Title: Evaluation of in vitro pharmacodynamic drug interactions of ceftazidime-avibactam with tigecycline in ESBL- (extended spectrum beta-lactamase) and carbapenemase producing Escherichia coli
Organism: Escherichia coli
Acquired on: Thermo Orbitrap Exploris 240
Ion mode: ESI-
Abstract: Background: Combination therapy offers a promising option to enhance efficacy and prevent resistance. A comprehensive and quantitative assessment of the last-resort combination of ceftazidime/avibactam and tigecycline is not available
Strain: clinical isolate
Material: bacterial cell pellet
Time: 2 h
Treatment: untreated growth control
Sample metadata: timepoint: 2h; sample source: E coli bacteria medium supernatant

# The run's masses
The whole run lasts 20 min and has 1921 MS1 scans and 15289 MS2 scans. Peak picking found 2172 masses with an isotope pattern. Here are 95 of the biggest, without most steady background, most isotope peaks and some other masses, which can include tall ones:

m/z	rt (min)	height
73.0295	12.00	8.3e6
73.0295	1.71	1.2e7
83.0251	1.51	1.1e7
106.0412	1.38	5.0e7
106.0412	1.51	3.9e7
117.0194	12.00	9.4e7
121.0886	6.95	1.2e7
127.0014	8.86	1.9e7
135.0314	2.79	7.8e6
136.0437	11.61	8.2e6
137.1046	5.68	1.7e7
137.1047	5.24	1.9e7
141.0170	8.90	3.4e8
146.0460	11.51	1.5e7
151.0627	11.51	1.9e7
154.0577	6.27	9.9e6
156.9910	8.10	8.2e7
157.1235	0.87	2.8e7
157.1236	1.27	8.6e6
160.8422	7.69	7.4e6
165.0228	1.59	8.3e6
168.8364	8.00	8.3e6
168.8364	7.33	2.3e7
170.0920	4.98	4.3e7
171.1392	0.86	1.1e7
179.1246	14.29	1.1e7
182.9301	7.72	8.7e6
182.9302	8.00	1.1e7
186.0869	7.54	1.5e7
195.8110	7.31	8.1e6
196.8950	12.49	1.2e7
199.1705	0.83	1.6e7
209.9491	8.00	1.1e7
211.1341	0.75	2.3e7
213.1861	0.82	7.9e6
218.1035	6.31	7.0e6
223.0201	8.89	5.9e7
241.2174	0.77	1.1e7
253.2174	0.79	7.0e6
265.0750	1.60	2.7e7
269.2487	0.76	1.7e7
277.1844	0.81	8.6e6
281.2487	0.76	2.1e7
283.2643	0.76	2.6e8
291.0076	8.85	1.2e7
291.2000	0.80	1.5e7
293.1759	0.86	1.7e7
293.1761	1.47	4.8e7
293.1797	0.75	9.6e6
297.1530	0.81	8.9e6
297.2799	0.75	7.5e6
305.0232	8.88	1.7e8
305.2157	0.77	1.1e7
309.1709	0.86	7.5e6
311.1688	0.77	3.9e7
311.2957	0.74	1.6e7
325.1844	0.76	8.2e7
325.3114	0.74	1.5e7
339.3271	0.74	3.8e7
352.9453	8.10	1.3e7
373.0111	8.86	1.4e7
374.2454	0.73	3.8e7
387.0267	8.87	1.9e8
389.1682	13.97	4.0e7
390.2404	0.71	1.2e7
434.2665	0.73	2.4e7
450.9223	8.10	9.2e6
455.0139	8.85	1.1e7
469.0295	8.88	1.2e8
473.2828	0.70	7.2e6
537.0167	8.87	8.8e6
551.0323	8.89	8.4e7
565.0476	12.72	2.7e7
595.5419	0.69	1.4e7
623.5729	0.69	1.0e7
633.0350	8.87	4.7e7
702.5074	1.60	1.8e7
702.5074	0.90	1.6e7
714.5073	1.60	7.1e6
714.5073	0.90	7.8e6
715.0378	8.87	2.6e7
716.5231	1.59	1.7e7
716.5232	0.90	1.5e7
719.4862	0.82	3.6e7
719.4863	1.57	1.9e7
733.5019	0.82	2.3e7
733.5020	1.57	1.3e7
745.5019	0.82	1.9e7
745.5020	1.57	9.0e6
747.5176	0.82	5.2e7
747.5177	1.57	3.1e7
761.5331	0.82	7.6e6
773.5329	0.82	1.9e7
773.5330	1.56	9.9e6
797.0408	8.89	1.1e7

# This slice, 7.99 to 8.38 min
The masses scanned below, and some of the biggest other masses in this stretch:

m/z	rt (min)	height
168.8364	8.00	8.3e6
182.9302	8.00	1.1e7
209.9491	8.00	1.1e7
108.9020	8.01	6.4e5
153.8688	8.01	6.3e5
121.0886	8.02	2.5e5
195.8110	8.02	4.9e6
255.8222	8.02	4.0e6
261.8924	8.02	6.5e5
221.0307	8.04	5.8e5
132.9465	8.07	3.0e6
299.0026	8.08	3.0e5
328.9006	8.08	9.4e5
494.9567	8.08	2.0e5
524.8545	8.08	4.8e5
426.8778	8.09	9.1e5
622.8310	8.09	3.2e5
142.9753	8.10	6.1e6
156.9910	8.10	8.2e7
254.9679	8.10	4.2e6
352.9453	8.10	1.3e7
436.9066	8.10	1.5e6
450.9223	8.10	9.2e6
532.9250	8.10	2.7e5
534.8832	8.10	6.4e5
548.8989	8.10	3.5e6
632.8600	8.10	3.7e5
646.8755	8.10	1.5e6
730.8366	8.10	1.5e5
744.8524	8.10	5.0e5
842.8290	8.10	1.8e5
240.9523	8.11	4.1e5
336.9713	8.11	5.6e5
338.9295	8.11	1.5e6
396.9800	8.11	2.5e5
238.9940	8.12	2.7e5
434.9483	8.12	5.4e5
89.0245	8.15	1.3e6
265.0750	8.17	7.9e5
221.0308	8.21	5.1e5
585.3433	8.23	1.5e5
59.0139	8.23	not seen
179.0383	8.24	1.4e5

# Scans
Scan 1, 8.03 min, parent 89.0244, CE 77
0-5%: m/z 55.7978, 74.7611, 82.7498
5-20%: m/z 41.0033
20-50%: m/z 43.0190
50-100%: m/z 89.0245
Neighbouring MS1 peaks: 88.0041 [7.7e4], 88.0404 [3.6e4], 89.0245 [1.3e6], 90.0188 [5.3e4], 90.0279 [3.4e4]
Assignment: Ion formula C3H5O3-; adduct and structure open.
Annotated peaks: m/z 89.0245 C3H5O3- (precursor); m/z 43.0190 C2H3O- (loss of CH2O2); m/z 41.0033 C2HO- (loss of CH4O2)

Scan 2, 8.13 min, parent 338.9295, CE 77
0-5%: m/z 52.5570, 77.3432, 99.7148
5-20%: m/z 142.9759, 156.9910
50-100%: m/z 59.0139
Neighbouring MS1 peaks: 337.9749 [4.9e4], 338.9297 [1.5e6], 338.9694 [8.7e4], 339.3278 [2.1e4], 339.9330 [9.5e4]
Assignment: Probably not a sample metabolite as such: salt cluster ion, C5H10O10PK2-.

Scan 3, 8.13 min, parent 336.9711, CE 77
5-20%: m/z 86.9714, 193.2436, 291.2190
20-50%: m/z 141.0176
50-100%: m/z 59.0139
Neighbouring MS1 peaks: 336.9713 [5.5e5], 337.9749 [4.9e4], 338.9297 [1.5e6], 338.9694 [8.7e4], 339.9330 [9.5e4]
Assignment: Probably not a sample metabolite as such: salt cluster ion, C8H12O8NaK2-. This scan alone may not settle the call.

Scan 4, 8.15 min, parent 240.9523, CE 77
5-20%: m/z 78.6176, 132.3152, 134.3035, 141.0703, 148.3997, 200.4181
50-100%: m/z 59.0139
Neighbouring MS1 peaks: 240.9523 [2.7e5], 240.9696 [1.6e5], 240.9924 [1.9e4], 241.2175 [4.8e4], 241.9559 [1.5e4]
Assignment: Probably not a sample metabolite as such: salt cluster ion, C5H7O6K2-. This scan alone may not settle the call.

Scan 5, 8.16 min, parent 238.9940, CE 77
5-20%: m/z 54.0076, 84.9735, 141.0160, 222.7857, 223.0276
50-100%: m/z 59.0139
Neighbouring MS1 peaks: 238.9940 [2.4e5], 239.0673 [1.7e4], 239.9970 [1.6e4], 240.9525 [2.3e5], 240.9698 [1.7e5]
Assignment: Probably not a sample metabolite as such: salt cluster ion, C4H9O8PNa-.

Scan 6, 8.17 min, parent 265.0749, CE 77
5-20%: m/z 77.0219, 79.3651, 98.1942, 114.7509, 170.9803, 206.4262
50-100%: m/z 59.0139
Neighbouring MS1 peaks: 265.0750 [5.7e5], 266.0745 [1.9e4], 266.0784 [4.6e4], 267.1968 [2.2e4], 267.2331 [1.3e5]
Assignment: Tentative composition C10H17O6S-.
Annotated peaks: m/z 59.0139 C2H3O2-

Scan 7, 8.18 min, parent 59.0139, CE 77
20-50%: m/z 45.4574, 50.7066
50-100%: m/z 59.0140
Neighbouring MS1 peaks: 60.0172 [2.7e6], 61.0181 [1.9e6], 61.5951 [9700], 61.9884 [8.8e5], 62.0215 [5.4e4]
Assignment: Ion formula C2H3O2-; adduct and structure open. This scan alone may not settle the call.

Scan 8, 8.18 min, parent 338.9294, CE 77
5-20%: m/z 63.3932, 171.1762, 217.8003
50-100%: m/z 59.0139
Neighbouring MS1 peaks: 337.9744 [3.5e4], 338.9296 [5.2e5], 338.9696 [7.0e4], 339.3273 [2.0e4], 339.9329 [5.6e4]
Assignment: Probably not a sample metabolite as such: salt cluster ion, C5H10O10PK2-. This scan alone may not settle the call.

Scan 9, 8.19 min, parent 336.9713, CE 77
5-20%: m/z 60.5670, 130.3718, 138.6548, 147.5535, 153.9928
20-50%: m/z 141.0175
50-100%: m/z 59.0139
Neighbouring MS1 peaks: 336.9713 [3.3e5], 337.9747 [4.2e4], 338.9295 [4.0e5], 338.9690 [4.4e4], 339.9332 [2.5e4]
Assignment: Probably not a sample metabolite as such: salt cluster ion, C8H12O8NaK2-. This scan alone may not settle the call.

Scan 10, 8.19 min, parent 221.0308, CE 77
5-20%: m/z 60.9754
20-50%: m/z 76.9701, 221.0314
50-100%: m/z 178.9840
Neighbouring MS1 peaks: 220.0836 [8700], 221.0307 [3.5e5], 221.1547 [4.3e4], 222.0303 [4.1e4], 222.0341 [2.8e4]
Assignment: Reads as inorganic or metal-containing ion.

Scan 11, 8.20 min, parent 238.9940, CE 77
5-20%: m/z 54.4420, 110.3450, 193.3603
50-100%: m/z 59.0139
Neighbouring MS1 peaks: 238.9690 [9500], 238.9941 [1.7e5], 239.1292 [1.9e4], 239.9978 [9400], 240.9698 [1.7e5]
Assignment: Probably not a sample metabolite as such: salt cluster ion, C4H9O8PNa-. This scan alone may not settle the call.

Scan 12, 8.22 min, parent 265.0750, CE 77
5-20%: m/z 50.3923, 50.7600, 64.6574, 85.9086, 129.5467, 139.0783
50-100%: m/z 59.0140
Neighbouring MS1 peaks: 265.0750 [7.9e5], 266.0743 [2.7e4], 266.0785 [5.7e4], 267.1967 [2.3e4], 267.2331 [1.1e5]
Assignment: Tentative composition C10H17O6S-. This scan alone may not settle the call.
Annotated peaks: m/z 59.0140 C2H3O2-

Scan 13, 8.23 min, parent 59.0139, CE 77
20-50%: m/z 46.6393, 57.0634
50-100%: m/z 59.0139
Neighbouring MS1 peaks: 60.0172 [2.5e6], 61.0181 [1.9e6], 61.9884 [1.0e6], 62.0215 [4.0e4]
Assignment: Ion formula C2H3O2-; adduct and structure open. This scan alone may not settle the call.

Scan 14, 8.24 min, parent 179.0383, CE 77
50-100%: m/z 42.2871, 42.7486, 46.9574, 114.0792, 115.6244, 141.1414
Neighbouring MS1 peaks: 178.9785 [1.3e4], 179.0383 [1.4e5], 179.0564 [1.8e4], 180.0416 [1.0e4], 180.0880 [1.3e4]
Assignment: Tentative composition C6H11O4S-. Another ion of the same compound would help confirm this. Some main peaks are unassigned, so the spectrum may be mixed.

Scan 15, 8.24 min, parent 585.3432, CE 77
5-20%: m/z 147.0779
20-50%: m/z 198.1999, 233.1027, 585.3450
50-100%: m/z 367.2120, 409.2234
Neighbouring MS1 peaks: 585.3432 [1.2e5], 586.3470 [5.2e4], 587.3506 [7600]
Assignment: Likely formula C34H50O8 ([M-H]-, ion C34H49O8-).
Annotated peaks: m/z 585.3450 C34H49O8- (precursor); m/z 409.2234 C22H33O7- (loss of C12H16O); m/z 367.2120 C20H31O6-; m/z 233.1027 C10H17O6-

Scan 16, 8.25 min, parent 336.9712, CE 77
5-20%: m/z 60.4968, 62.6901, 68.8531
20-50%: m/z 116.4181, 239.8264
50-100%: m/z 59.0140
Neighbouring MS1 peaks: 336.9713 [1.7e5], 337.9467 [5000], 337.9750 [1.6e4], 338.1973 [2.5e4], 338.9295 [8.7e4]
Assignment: Probably not a sample metabolite as such: salt cluster ion, C8H12O8NaK2-. This scan alone may not settle the call.

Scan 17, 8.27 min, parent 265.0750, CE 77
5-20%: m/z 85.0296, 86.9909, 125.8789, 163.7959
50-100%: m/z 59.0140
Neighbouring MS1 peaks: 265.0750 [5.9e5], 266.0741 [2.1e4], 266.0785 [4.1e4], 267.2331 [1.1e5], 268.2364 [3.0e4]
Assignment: Tentative composition C10H17O6S-. This scan alone may not settle the call.
Annotated peaks: m/z 86.9909 C3H3OS- (loss of C7H14O5); m/z 85.0296 C4H5O2- (loss of C6H12O4S); m/z 59.0140 C2H3O2-

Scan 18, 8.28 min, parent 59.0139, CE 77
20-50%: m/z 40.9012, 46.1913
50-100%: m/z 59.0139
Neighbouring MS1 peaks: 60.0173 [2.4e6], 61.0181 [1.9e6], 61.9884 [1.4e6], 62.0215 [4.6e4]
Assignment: Ion formula C2H3O2-; adduct and structure open. This scan alone may not settle the call.

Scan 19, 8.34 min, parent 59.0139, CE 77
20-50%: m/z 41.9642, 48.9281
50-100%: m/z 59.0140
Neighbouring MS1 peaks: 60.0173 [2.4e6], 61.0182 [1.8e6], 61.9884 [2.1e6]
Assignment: Ion formula C2H3O2-; adduct and structure open. This scan alone may not settle the call.

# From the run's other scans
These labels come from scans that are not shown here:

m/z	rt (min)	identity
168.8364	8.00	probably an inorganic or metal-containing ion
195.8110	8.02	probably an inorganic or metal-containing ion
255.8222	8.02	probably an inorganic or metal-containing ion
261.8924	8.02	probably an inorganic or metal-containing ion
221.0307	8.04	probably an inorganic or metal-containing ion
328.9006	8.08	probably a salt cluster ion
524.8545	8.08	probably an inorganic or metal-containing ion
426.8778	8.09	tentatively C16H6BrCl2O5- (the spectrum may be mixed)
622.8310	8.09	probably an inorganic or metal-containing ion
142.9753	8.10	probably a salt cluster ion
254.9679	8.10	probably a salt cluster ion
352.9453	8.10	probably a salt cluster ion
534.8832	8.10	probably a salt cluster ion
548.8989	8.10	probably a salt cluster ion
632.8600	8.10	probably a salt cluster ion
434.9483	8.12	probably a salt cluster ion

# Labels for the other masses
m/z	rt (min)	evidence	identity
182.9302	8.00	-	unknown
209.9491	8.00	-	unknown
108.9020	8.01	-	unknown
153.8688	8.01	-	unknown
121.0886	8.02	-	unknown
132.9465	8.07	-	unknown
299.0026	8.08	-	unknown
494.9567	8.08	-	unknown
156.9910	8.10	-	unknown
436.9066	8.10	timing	probably [M+HCOO]- of the molecule that gives 426.8778 (tentatively C16H6BrClO5)
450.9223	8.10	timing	probably [M+CH3COO]- of the molecule that gives 426.8778 (tentatively C16H6BrClO5)
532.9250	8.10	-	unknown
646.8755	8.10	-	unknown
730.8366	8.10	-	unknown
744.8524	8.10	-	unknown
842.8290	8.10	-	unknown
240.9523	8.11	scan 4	probably a salt cluster ion
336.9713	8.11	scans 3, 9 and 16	probably a salt cluster ion
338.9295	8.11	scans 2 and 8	probably a salt cluster ion
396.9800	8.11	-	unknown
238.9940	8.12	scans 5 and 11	probably a salt cluster ion
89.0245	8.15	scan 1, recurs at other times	C3H5O3- (perhaps background, or a peak's tail)
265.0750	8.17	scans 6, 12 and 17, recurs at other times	tentatively C10H17O6S- (perhaps background, or a peak's tail)
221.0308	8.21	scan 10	probably an inorganic or metal-containing ion
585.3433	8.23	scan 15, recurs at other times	probably C34H50O8 [M-H]- (perhaps background, or a peak's tail)
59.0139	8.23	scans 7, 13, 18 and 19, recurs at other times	probably C2H3O2- (not in the survey scan, so doubtful) (perhaps background, or a peak's tail)
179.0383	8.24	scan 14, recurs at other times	tentatively C6H11O4S- (the spectrum may be mixed) (perhaps background, or a peak's tail)

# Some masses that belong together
- At 8.09 min, 3 masses probably come from one molecule, C16H6BrClO5: 426.8778 [M+Cl]-, 436.9066 [M+HCOO]- and 450.9223 [M+CH3COO]-.